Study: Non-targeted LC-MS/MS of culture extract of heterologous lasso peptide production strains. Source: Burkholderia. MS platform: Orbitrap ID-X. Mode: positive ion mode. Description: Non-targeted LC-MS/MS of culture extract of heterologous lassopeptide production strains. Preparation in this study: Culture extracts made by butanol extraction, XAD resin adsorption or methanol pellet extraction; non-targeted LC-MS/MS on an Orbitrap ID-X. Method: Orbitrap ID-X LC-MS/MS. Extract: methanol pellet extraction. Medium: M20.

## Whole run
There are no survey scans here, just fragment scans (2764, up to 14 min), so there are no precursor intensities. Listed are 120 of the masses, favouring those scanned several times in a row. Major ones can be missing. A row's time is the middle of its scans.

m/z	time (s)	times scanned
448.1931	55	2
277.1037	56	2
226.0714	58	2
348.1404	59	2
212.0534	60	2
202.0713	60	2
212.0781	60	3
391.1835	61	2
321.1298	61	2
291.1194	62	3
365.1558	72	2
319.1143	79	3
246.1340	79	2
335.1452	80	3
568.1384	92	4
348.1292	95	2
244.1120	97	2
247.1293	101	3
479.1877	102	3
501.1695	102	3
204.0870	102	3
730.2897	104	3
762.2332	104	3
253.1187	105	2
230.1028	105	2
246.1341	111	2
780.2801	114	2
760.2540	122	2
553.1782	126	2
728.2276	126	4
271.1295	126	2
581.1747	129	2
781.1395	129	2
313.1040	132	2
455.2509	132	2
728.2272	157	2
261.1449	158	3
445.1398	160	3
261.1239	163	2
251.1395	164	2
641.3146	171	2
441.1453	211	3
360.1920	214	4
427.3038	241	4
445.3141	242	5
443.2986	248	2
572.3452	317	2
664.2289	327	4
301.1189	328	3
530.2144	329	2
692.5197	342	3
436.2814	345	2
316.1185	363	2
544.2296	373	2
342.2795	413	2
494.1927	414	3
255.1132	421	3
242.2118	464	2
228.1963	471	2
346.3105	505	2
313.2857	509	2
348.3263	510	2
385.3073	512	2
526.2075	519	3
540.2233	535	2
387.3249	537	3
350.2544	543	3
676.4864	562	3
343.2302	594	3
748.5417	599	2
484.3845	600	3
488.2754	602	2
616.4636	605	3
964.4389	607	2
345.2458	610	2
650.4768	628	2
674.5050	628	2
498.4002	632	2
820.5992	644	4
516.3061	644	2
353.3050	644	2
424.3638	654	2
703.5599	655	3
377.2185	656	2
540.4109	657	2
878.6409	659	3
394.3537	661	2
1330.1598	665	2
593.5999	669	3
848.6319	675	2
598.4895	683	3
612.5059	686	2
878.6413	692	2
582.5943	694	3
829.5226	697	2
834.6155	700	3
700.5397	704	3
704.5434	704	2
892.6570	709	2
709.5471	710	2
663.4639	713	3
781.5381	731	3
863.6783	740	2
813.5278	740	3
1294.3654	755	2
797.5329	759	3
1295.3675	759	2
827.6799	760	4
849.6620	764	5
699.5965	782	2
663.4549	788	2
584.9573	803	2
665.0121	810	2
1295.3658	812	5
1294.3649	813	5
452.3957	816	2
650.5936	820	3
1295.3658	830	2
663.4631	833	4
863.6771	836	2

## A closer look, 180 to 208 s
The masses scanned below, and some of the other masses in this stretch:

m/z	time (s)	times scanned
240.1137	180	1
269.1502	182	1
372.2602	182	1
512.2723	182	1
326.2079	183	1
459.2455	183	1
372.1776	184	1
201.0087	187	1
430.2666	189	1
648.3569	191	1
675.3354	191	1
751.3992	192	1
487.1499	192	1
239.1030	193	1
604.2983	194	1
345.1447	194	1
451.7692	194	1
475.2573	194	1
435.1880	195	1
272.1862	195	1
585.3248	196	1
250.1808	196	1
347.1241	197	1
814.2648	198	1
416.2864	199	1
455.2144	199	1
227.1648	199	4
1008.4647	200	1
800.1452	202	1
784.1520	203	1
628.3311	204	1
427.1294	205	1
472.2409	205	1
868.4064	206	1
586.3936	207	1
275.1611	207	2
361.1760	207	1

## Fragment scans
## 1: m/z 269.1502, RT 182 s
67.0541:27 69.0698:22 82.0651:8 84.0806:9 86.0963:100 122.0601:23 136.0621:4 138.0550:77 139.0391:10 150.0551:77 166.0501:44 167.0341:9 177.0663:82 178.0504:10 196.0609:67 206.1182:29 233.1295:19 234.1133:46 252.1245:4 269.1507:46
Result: The ion is C13H21N2O4+. Confidence 0.94.
Fragment ions: m/z 67.0541 C5H7+ | m/z 69.0698 C5H9+ | m/z 82.0651 C5H8N+ loss of C8H13NO4 | m/z 84.0806 C5H10N+ loss of C8H11NO4 | m/z 86.0963 C5H12N+ loss of C8H9NO4 | m/z 122.0601 C7H8NO+ loss of C6H13NO3 | m/z 138.0550 C7H8NO2+ loss of C6H13NO2 | m/z 139.0391 C7H7O3+ loss of C6H14N2O | m/z 150.0551 C8H8NO2+ loss of C5H13NO2 | m/z 166.0501 C8H8NO3+ loss of C5H13NO | m/z 167.0341 C8H7O4+ loss of C5H14N2 | m/z 196.0609 C9H10NO4+ loss of C4H11N | m/z 206.1182 C12H16NO2+ loss of CH5NO2 | m/z 233.1295 C13H17N2O2+ loss of 2 H2O | m/z 234.1133 C13H16NO3+ loss of H2O + NH3 | m/z 269.1507 C13H21N2O4+ (precursor)

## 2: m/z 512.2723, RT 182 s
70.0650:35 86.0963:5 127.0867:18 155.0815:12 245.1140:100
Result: Likely formula C23H37N5O8 ([M+H]+, ion C23H38N5O8+). Confidence 0.99.
Fragment ions: m/z 70.0650 C4H8N+ | m/z 86.0963 C5H12N+ | m/z 127.0867 C6H11N2O+ | m/z 155.0815 C7H11N2O2+ | m/z 245.1140 C10H17N2O5+
Structure candidates for C23H37N5O8 [M+H]+, most likely first: 10% CC(C)CC(NC(=O)C1CCCN1C(=O)CN)C(=O)N1CCCC1C(=O)NC(CCC(=O)O)C(=O)O (in silico) | 3% CCC(C)C(NC(=O)C1CCCN1C(=O)CN)C(=O)N1CCCC1C(=O)NC(CCC(=O)O)C(=O)O (in silico) | 87% other

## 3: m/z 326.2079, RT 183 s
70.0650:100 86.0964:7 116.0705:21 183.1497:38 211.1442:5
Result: Likely formula C16H27N3O4 ([M+H]+, ion C16H28N3O4+). Confidence 0.97.
Fragment ions: m/z 70.0650 C4H8N+ | m/z 86.0964 C5H12N+ | m/z 116.0705 C5H10NO2+ | m/z 183.1497 C10H19N2O+ loss of C6H9NO3 | m/z 211.1442 C11H19N2O2+ loss of C5H9NO2
Structure candidates for C16H27N3O4 [M+H]+, most likely first: 15% Pro-Ile-Pro, CCC(C)C(NC(=O)C1CCCN1)C(=O)N1CCCC1C(=O)O | 8% Ile-Pro-Pro, CCC(C)C(N)C(=O)N1CCCC1C(=O)N1CCCC1C(=O)O | 7% Pro-Leu-Pro, CC(C)CC(NC(=O)C1CCCN1)C(=O)N1CCCC1C(=O)O | 70% other

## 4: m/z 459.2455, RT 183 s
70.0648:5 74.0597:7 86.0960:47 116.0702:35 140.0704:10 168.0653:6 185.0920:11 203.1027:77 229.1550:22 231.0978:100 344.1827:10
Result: Likely formula C20H34N4O8 ([M+H]+, ion C20H35N4O8+). Confidence 0.98.
Fragment ions: m/z 70.0648 C4H8N+ | m/z 74.0597 C3H8NO+ | m/z 86.0960 C5H12N+ | m/z 116.0702 C5H10NO2+ | m/z 140.0704 C7H10NO2+ | m/z 168.0653 C8H10NO3+ | m/z 185.0920 C8H13N2O3+ | m/z 203.1027 C8H15N2O4+ | m/z 229.1550 C11H21N2O3+ | m/z 231.0978 C9H15N2O5+
Structure candidates for C20H34N4O8 [M+H]+, most likely first: 6% CCC(C)C(NC(=O)C(CCC(=O)O)NC(=O)C(N)C(C)O)C(=O)N1CCCC1C(=O)O (in silico) | 6% CC(C)CC(NC(=O)C(CCC(=O)O)NC(=O)C(N)C(C)O)C(=O)N1CCCC1C(=O)O (in silico) | 88% other

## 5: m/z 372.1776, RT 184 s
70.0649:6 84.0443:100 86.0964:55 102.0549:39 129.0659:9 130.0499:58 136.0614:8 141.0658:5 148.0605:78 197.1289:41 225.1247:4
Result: Likely formula C16H25N3O7 ([M+H]+, ion C16H26N3O7+). Confidence 0.93. Likely class: Polypeptides.
Fragment ions: m/z 70.0649 C4H8N+ | m/z 84.0443 C4H6NO+ | m/z 86.0964 C5H12N+ | m/z 102.0549 C4H8NO2+ | m/z 129.0659 C5H9N2O2+ | m/z 130.0499 C5H8NO3+ | m/z 141.0658 C6H9N2O2+ | m/z 148.0605 C5H10NO4+ | m/z 197.1289 C10H17N2O2+ loss of C6H9NO5
Structure candidates, most likely first: 15% CC(C)CC(NC(=O)C1CCC(=O)N1)C(=O)NC(CCC(=O)O)C(=O)O as [M+H]+ (in silico) | 10% Glu-Leu-Glu, CC(C)CC(NC(=O)C(N)CCC(=O)O)C(=O)NC(CCC(=O)O)C(=O)O as [M+H-H2O]+ | 75% other

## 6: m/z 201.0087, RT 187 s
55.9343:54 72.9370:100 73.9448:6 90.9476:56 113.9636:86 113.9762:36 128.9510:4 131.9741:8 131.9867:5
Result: Likely inorganic or metal-containing ion. Confidence 0.80.

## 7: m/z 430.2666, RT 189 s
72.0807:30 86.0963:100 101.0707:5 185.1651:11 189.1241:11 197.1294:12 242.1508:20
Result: Best ion formula, uncertain: C19H36N5O6+. Confidence 0.68.
Fragment ions: m/z 72.0807 C4H10N+ | m/z 86.0963 C5H12N+ | m/z 101.0707 C4H9N2O+ | m/z 185.1651 C10H21N2O+ | m/z 189.1241 C8H17N2O3+ | m/z 197.1294 C10H17N2O2+ | m/z 242.1508 C11H20N3O3+ loss of C8H16N2O3

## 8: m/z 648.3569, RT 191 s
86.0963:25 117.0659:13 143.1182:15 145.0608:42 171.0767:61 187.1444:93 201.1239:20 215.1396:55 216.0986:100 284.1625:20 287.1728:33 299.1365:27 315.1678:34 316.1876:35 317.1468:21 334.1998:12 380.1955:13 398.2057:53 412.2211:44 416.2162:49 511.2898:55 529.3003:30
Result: Likely formula C27H49N7O11 ([M+H]+, ion C27H50N7O11+). Confidence 0.99.
Fragment ions: m/z 86.0963 C5H12N+ | m/z 117.0659 C4H9N2O2+ | m/z 143.1182 C7H15N2O+ | m/z 145.0608 C5H9N2O3+ | m/z 171.0767 C7H11N2O3+ | m/z 187.1444 C9H19N2O2+ | m/z 201.1239 C9H17N2O3+ | m/z 215.1396 C10H19N2O3+ | m/z 284.1625 C14H18N7+ | m/z 380.1955 C19H28N2O6+• | m/z 398.2057 C19H30N2O7+• | m/z 412.2211 C20H32N2O7+• | m/z 416.2162 C19H32N2O8+•

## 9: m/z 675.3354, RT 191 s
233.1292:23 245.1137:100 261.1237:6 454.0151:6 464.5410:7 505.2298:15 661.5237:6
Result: Likely formula C32H46N6O10 ([M+H]+, ion C32H47N6O10+). Confidence 0.94.
Fragment ions: m/z 233.1292 C13H17N2O2+ | m/z 261.1237 C14H17N2O3+ | m/z 505.2298 C24H33N4O8+ loss of C8H14N2O2

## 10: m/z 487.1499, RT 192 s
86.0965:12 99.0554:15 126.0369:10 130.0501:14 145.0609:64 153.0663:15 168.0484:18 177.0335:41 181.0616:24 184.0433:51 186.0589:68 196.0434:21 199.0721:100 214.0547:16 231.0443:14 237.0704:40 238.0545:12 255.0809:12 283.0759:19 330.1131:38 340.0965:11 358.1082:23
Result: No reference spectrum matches. Tentative formulas, best first: C17H32N2O10PS+, score 0.10. Small ions: 145.0609 C5H9N2O3+, 130.0501 C5H8NO3+, 99.0554 C4H7N2O+, 86.0965 C5H12N+.

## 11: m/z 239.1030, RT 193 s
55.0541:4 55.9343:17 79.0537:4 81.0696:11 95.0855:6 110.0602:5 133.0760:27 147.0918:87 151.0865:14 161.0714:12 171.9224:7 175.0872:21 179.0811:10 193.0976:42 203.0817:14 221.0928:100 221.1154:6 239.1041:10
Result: Likely formula C11H14N2O4 ([M+H]+, ion C11H15N2O4+). Confidence 0.97.
Fragment ions: m/z 55.0541 C4H7+ loss of C7H8N2O4 | m/z 79.0537 C6H7+ loss of C5H8N2O4 | m/z 81.0696 C6H9+ loss of C5H6N2O4 | m/z 95.0855 C7H11+ loss of C4H4N2O4 | m/z 110.0602 C6H8NO+ loss of C5H7NO3 | m/z 133.0760 C8H9N2+ loss of C3H6O4 | m/z 147.0918 C9H11N2+ loss of C2H4O4 | m/z 151.0865 C8H11N2O+ loss of C3H4O3 | m/z 161.0714 C9H9N2O+ loss of C2H6O3 | m/z 175.0872 C10H11N2O+ loss of CH2O2 + H2O | m/z 179.0811 C9H11N2O2+ loss of C2H4O2 | m/z 193.0976 C10H13N2O2+ loss of CH2O2 | m/z 203.0817 C11H11N2O2+ loss of 2 H2O | m/z 221.0928 C11H13N2O3+ loss of H2O | m/z 239.1041 C11H15N2O4+ (precursor)
Structure candidates for C11H14N2O4 [M+H]+, most likely first: 21% 3-[5-(2-carboxyethyl)-6-methylpyrazin-2-yl]propanoic acid, Cc1nc(CCC(=O)O)cnc1CCC(=O)O | 7% O=C(O)CCCc1cnc(CCC(=O)O)cn1 (in silico) | 72% other

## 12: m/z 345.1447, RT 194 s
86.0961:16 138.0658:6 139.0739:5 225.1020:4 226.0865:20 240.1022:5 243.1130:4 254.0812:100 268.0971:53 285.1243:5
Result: Likely formula C18H20N2O5 ([M+H]+, ion C18H21N2O5+). Confidence 0.86.
Fragment ions: m/z 86.0961 C5H12N+ | m/z 225.1020 C14H13N2O+ loss of C4H8O4 | m/z 226.0865 C14H12NO2+ loss of C4H9NO3 | m/z 240.1022 C15H14NO2+ loss of C3H7NO3 | m/z 243.1130 C14H15N2O2+ loss of C4H6O3 | m/z 254.0812 C15H12NO3+ loss of C3H9NO2 | m/z 268.0971 C16H14NO3+ loss of C2H7NO2 | m/z 285.1243 C16H17N2O3+ loss of C2H4O2

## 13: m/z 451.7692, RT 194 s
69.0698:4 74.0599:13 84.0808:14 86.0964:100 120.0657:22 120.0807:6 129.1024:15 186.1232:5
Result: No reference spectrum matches. No confident formula. Small ions: 129.1024 C6H13N2O+, 120.0807 C8H10N+, 120.0657 C4H10NO3+, 86.0964 C5H12N+, 84.0808 C5H10N+, 74.0599 C3H8NO+.

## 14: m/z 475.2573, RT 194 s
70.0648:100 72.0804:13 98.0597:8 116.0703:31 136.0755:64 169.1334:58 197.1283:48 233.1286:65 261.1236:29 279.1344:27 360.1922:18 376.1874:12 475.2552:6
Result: Likely formula C24H34N4O6 ([M+H]+, ion C24H35N4O6+). Confidence 1.00. Likely class: Polypeptides.
Fragment ions: m/z 70.0648 C4H8N+ | m/z 72.0804 C4H10N+ | m/z 98.0597 C5H8NO+ | m/z 116.0703 C5H10NO2+ | m/z 136.0755 C8H10NO+ | m/z 169.1334 C9H17N2O+ | m/z 197.1283 C10H17N2O2+ | m/z 233.1286 C13H17N2O2+ | m/z 261.1236 C14H17N2O3+ | m/z 279.1344 C14H19N2O4+ loss of C10H16N2O2 | m/z 360.1922 C19H26N3O4+ loss of C5H9NO2 | m/z 376.1874 C19H26N3O5+ loss of C5H9NO | m/z 475.2552 C24H35N4O6+ (precursor)
Structure candidates for C24H34N4O6 [M+H]+, most likely first: 22% CC(C)C(N)C(=O)N1CCCC1C(=O)NC(Cc1ccc(O)cc1)C(=O)N1CCCC1C(=O)O (in silico) | 78% other

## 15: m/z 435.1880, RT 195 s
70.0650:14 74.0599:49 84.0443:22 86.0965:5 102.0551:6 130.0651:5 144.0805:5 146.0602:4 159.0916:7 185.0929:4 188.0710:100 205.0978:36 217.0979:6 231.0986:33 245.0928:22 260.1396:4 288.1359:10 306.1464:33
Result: Likely formula C20H26N4O7 ([M+H]+, ion C20H27N4O7+). Confidence 1.00.
Fragment ions: m/z 70.0650 C4H8N+ | m/z 74.0599 C3H8NO+ | m/z 84.0443 C4H6NO+ | m/z 86.0965 C5H12N+ | m/z 102.0551 C4H8NO2+ | m/z 130.0651 C9H8N+ | m/z 144.0805 C10H10N+ | m/z 146.0602 C9H8NO+ | m/z 159.0916 C10H11N2+ | m/z 185.0929 C8H13N2O3+ | m/z 188.0710 C11H10NO2+ | m/z 205.0978 C11H13N2O2+ | m/z 217.0979 C12H13N2O2+ | m/z 245.0928 C13H13N2O3+ loss of C7H14N2O4 | m/z 260.1396 C14H18N3O2+ loss of C6H9NO5
Structure candidates for C20H26N4O7 [M+H]+, most likely first: 7% CC(O)C(NC(=O)C(N)CCC(=O)O)C(=O)NC(Cc1c[nH]c2ccccc12)C(=O)O | 5% CC(O)C(NC(=O)CCC(N)C(=O)O)C(=O)NC(Cc1c[nH]c2ccccc12)C(=O)O (in silico) | 4% CC(O)C(N)C(=O)NC(CCC(=O)O)C(=O)NC(Cc1c[nH]c2ccccc12)C(=O)O | 84% other

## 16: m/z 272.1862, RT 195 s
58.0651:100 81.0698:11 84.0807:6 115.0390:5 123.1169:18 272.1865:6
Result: Likely formula C14H25NO4 ([M+H]+, ion C14H26NO4+). Confidence 0.98. Likely class: Fatty Acyls.
Fragment ions: m/z 58.0651 C3H8N+ | m/z 81.0698 C6H9+ loss of C8H17NO4 | m/z 84.0807 C5H10N+ loss of C9H16O4 | m/z 115.0390 C5H7O3+ loss of C9H19NO | m/z 123.1169 C9H15+ loss of C5H11NO4 | m/z 272.1865 C14H26NO4+ (precursor)
Structure candidates for C14H25NO4 [M+H]+, most likely first: 25% COC(=O)CCC(=O)OC1CC(C)(C)NC(C)(C)C1 | 23% CC1(C)CC(OC(=O)CCCC(=O)O)CC(C)(C)N1 | 4% CC(CC(=O)OC1CC(C)(C)NC(C)(C)C1)C(=O)O | 48% other

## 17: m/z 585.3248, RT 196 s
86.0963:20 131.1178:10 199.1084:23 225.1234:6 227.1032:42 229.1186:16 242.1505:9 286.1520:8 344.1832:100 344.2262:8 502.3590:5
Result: Likely formula C26H44N6O9 ([M+H]+, ion C26H45N6O9+). Confidence 0.95.
Fragment ions: m/z 86.0963 C5H12N+ | m/z 131.1178 C6H15N2O+ | m/z 199.1084 C9H15N2O3+ | m/z 225.1234 C11H17N2O3+ | m/z 242.1505 C11H20N3O3+
Structure candidates for C26H44N6O9 [M+H]+, most likely first: 11% CC(C)CC(N)C(=O)NC(CCC(N)=O)C(=O)N1CCCC1C(=O)NC(CCC(=O)O)C(=O)NC(C(=O)O)C(C)C (in silico) | 7% CCC(C)C(N)C(=O)NC(CCC(N)=O)C(=O)N1CCCC1C(=O)NC(CCC(=O)O)C(=O)NC(C(=O)O)C(C)C (in silico) | 82% other

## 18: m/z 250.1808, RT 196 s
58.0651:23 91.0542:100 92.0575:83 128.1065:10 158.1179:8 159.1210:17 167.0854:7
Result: Likely formula C15H24NO2 ([M]+, ion C15H24NO2+). Confidence 0.83. Likely class: Benzene and substituted derivatives.
Fragment ions: m/z 58.0651 C3H8N+ loss of C12H16O2 | m/z 91.0542 C7H7+ loss of C8H17NO2 | m/z 128.1065 C7H14NO+ loss of C8H10O | m/z 158.1179 C8H16NO2+ loss of C7H8
Structure candidates for C15H24NO2 [M]+, most likely first: 22% C[N+](C)(CCCCCC(=O)O)Cc1ccccc1 (in silico) | 78% other

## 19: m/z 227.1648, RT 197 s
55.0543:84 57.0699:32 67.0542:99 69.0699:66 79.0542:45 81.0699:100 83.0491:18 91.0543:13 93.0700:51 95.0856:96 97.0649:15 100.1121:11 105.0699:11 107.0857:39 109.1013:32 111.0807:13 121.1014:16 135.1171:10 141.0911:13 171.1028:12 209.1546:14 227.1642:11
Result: Likely formula C13H22O3 ([M+H]+, ion C13H23O3+). Confidence 0.86.
Fragment ions: m/z 55.0543 C4H7+ loss of C9H16O3 | m/z 57.0699 C4H9+ loss of C9H14O3 | m/z 67.0542 C5H7+ loss of C8H16O3 | m/z 69.0699 C5H9+ loss of C8H14O3 | m/z 79.0542 C6H7+ loss of C7H16O3 | m/z 81.0699 C6H9+ loss of C7H14O3 | m/z 83.0491 C5H7O+ loss of C8H16O2 | m/z 91.0543 C7H7+ | m/z 93.0700 C7H9+ loss of C6H14O3 | m/z 95.0856 C7H11+ loss of C6H12O3 | m/z 97.0649 C6H9O+ loss of C7H14O2 | m/z 105.0699 C8H9+ | m/z 107.0857 C8H11+ loss of C5H12O3 | m/z 109.1013 C8H13+ loss of C5H10O3 | m/z 111.0807 C7H11O+ loss of C6H12O2 | m/z 121.1014 C9H13+ loss of C4H10O3 | m/z 135.1171 C10H15+ loss of C3H8O3 | m/z 141.0911 C8H13O2+ loss of C5H10O | m/z 227.1642 C13H23O3+ (precursor)

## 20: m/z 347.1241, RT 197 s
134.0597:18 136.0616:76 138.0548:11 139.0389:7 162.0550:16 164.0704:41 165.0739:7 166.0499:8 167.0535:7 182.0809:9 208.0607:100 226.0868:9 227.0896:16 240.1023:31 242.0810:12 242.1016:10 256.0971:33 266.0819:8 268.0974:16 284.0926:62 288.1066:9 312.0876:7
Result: Best ion formula, uncertain: C17H19N2O6+. Confidence 0.71.
Fragment ions: m/z 134.0597 C8H8NO+ | m/z 138.0548 C7H8NO2+ | m/z 139.0389 C7H7O3+ | m/z 162.0550 C9H8NO2+ loss of C8H11NO4 | m/z 164.0704 C9H10NO2+ loss of C8H9NO4 | m/z 166.0499 C8H8NO3+ loss of C9H11NO3 | m/z 182.0809 C9H12NO3+ loss of C8H7NO3 | m/z 208.0607 C10H10NO4+ loss of C7H9NO2 | m/z 226.0868 C14H12NO2+ loss of C3H7NO4 | m/z 240.1023 C15H14NO2+ loss of C2H5NO4 | m/z 242.0810 C14H12NO3+ loss of C3H7NO3 | m/z 242.1016 C11H16NO5+ loss of C6H3NO | m/z 256.0971 C15H14NO3+ loss of C2H5NO3 | m/z 266.0819 C16H12NO3+ | m/z 268.0974 C16H14NO3+ loss of CH5NO3 | m/z 284.0926 C16H14NO4+ loss of CH5NO2 | m/z 312.0876 C17H14NO5+ loss of H2O + NH3

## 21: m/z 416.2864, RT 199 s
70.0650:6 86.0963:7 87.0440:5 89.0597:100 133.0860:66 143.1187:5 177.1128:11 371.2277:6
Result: Likely formula C18H38O9 ([M+NH4]+, ion C18H42NO9+). Confidence 0.81. Likely class: Organooxygen compounds.
Fragment ions: m/z 87.0440 C4H7O2+ | m/z 89.0597 C4H9O2+ | m/z 133.0860 C6H13O3+ | m/z 177.1128 C8H17O4+ | m/z 371.2277 C16H35O9+ loss of C2H7N
Structure candidates for C18H38O9 [M+NH4]+, most likely first: 41% 3,6,9,12,15,18,21,24-octaoxahexacosan-1-ol, CCOCCOCCOCCOCCOCCOCCOCCOCCO | 59% other

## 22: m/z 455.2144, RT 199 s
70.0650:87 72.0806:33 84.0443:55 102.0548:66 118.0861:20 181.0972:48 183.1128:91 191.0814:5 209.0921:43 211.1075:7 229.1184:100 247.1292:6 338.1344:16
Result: Likely formula C20H30N4O8 ([M+H]+, ion C20H31N4O8+). Confidence 0.87.
Fragment ions: m/z 70.0650 C4H8N+ | m/z 72.0806 C4H10N+ | m/z 84.0443 C4H6NO+ | m/z 102.0548 C4H8NO2+ | m/z 118.0861 C5H12NO2+ | m/z 181.0972 C9H13N2O2+ | m/z 183.1128 C9H15N2O2+ | m/z 191.0814 C10H11N2O2+ | m/z 209.0921 C10H13N2O3+ | m/z 211.1075 C10H15N2O3+ | m/z 229.1184 C10H17N2O4+ | m/z 247.1292 C10H19N2O5+ | m/z 338.1344 C15H20N3O6+ loss of C5H11NO2
Structure candidates for C20H32N4O9 [M+H-H2O]+, most likely first: 10% CC(C)C(NC(=O)C(CCC(=O)O)NC(=O)C1CCCN1C(=O)C(N)CCC(=O)O)C(=O)O (in silico) | 90% other

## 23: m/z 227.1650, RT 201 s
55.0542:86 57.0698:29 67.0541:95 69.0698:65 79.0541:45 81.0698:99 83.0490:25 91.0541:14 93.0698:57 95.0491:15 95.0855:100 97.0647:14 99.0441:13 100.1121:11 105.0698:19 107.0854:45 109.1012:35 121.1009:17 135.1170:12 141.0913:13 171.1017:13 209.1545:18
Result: Likely formula C13H22O3 ([M+H]+, ion C13H23O3+). Confidence 0.86.
Fragment ions: m/z 55.0542 C4H7+ loss of C9H16O3 | m/z 57.0698 C4H9+ loss of C9H14O3 | m/z 67.0541 C5H7+ loss of C8H16O3 | m/z 69.0698 C5H9+ loss of C8H14O3 | m/z 79.0541 C6H7+ loss of C7H16O3 | m/z 81.0698 C6H9+ loss of C7H14O3 | m/z 83.0490 C5H7O+ loss of C8H16O2 | m/z 91.0541 C7H7+ | m/z 93.0698 C7H9+ loss of C6H14O3 | m/z 95.0491 C6H7O+ loss of C7H16O2 | m/z 95.0855 C7H11+ loss of C6H12O3 | m/z 97.0647 C6H9O+ loss of C7H14O2 | m/z 99.0441 C5H7O2+ loss of C8H16O | m/z 105.0698 C8H9+ | m/z 107.0854 C8H11+ loss of C5H12O3 | m/z 109.1012 C8H13+ loss of C5H10O3 | m/z 121.1009 C9H13+ loss of C4H10O3 | m/z 135.1170 C10H15+ loss of C3H8O3 | m/z 141.0913 C8H13O2+ loss of C5H10O | m/z 171.1017 C9H15O3+ loss of C4H8 | m/z 209.1545 C13H21O2+ loss of H2O

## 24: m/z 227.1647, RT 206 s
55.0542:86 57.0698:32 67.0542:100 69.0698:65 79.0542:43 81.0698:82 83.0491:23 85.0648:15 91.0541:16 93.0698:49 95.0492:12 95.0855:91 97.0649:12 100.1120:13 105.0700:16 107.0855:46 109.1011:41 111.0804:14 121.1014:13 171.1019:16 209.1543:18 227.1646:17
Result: Likely formula C13H22O3 ([M+H]+, ion C13H23O3+). Confidence 0.86.
Fragment ions: m/z 55.0542 C4H7+ loss of C9H16O3 | m/z 57.0698 C4H9+ loss of C9H14O3 | m/z 67.0542 C5H7+ loss of C8H16O3 | m/z 69.0698 C5H9+ loss of C8H14O3 | m/z 79.0542 C6H7+ loss of C7H16O3 | m/z 81.0698 C6H9+ loss of C7H14O3 | m/z 83.0491 C5H7O+ loss of C8H16O2 | m/z 85.0648 C5H9O+ loss of C8H14O2 | m/z 91.0541 C7H7+ | m/z 93.0698 C7H9+ loss of C6H14O3 | m/z 95.0492 C6H7O+ loss of C7H16O2 | m/z 95.0855 C7H11+ loss of C6H12O3 | m/z 97.0649 C6H9O+ loss of C7H14O2 | m/z 105.0700 C8H9+ | m/z 107.0855 C8H11+ loss of C5H12O3 | m/z 109.1011 C8H13+ loss of C5H10O3 | m/z 111.0804 C7H11O+ loss of C6H12O2 | m/z 121.1014 C9H13+ loss of C4H10O3 | m/z 171.1019 C9H15O3+ loss of C4H8 | m/z 209.1543 C13H21O2+ loss of H2O | m/z 227.1646 C13H23O3+ (precursor)

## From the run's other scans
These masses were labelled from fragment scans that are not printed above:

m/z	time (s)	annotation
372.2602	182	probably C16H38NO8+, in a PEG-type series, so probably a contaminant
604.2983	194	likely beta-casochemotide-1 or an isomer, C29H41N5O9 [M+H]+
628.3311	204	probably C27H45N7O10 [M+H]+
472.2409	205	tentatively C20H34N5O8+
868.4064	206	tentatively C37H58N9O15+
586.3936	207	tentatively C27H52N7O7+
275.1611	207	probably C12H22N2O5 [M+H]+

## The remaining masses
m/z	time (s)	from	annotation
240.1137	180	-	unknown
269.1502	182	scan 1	C13H21N2O4+
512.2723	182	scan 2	probably C23H37N5O8 [M+H]+
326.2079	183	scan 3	probably C16H27N3O4 [M+H]+
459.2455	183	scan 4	probably C20H34N4O8 [M+H]+
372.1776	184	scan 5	probably C16H25N3O7 [M+H]+
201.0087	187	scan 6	probably an inorganic or metal-containing ion
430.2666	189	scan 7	tentatively C19H36N5O6+
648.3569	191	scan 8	probably C27H49N7O11 [M+H]+
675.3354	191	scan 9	probably C32H46N6O10 [M+H]+
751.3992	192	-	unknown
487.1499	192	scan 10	unknown
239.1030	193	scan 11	probably C11H14N2O4 [M+H]+
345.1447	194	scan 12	probably C18H20N2O5 [M+H]+
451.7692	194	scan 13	unknown
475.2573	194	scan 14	probably C24H34N4O6 [M+H]+
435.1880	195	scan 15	probably C20H26N4O7 [M+H]+
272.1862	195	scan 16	probably C14H25NO4 [M+H]+
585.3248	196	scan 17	probably C26H44N6O9 [M+H]+
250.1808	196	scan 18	probably C15H24NO2 [M]+
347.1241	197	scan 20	tentatively C17H19N2O6+
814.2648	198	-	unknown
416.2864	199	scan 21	probably C18H38O9 [M+NH4]+, in a PEG-type series, so probably a contaminant
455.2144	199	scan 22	probably C20H30N4O8 [M+H]+
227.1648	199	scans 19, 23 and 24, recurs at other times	probably C13H22O3 [M+H]+ (perhaps background, or a peak's tail)
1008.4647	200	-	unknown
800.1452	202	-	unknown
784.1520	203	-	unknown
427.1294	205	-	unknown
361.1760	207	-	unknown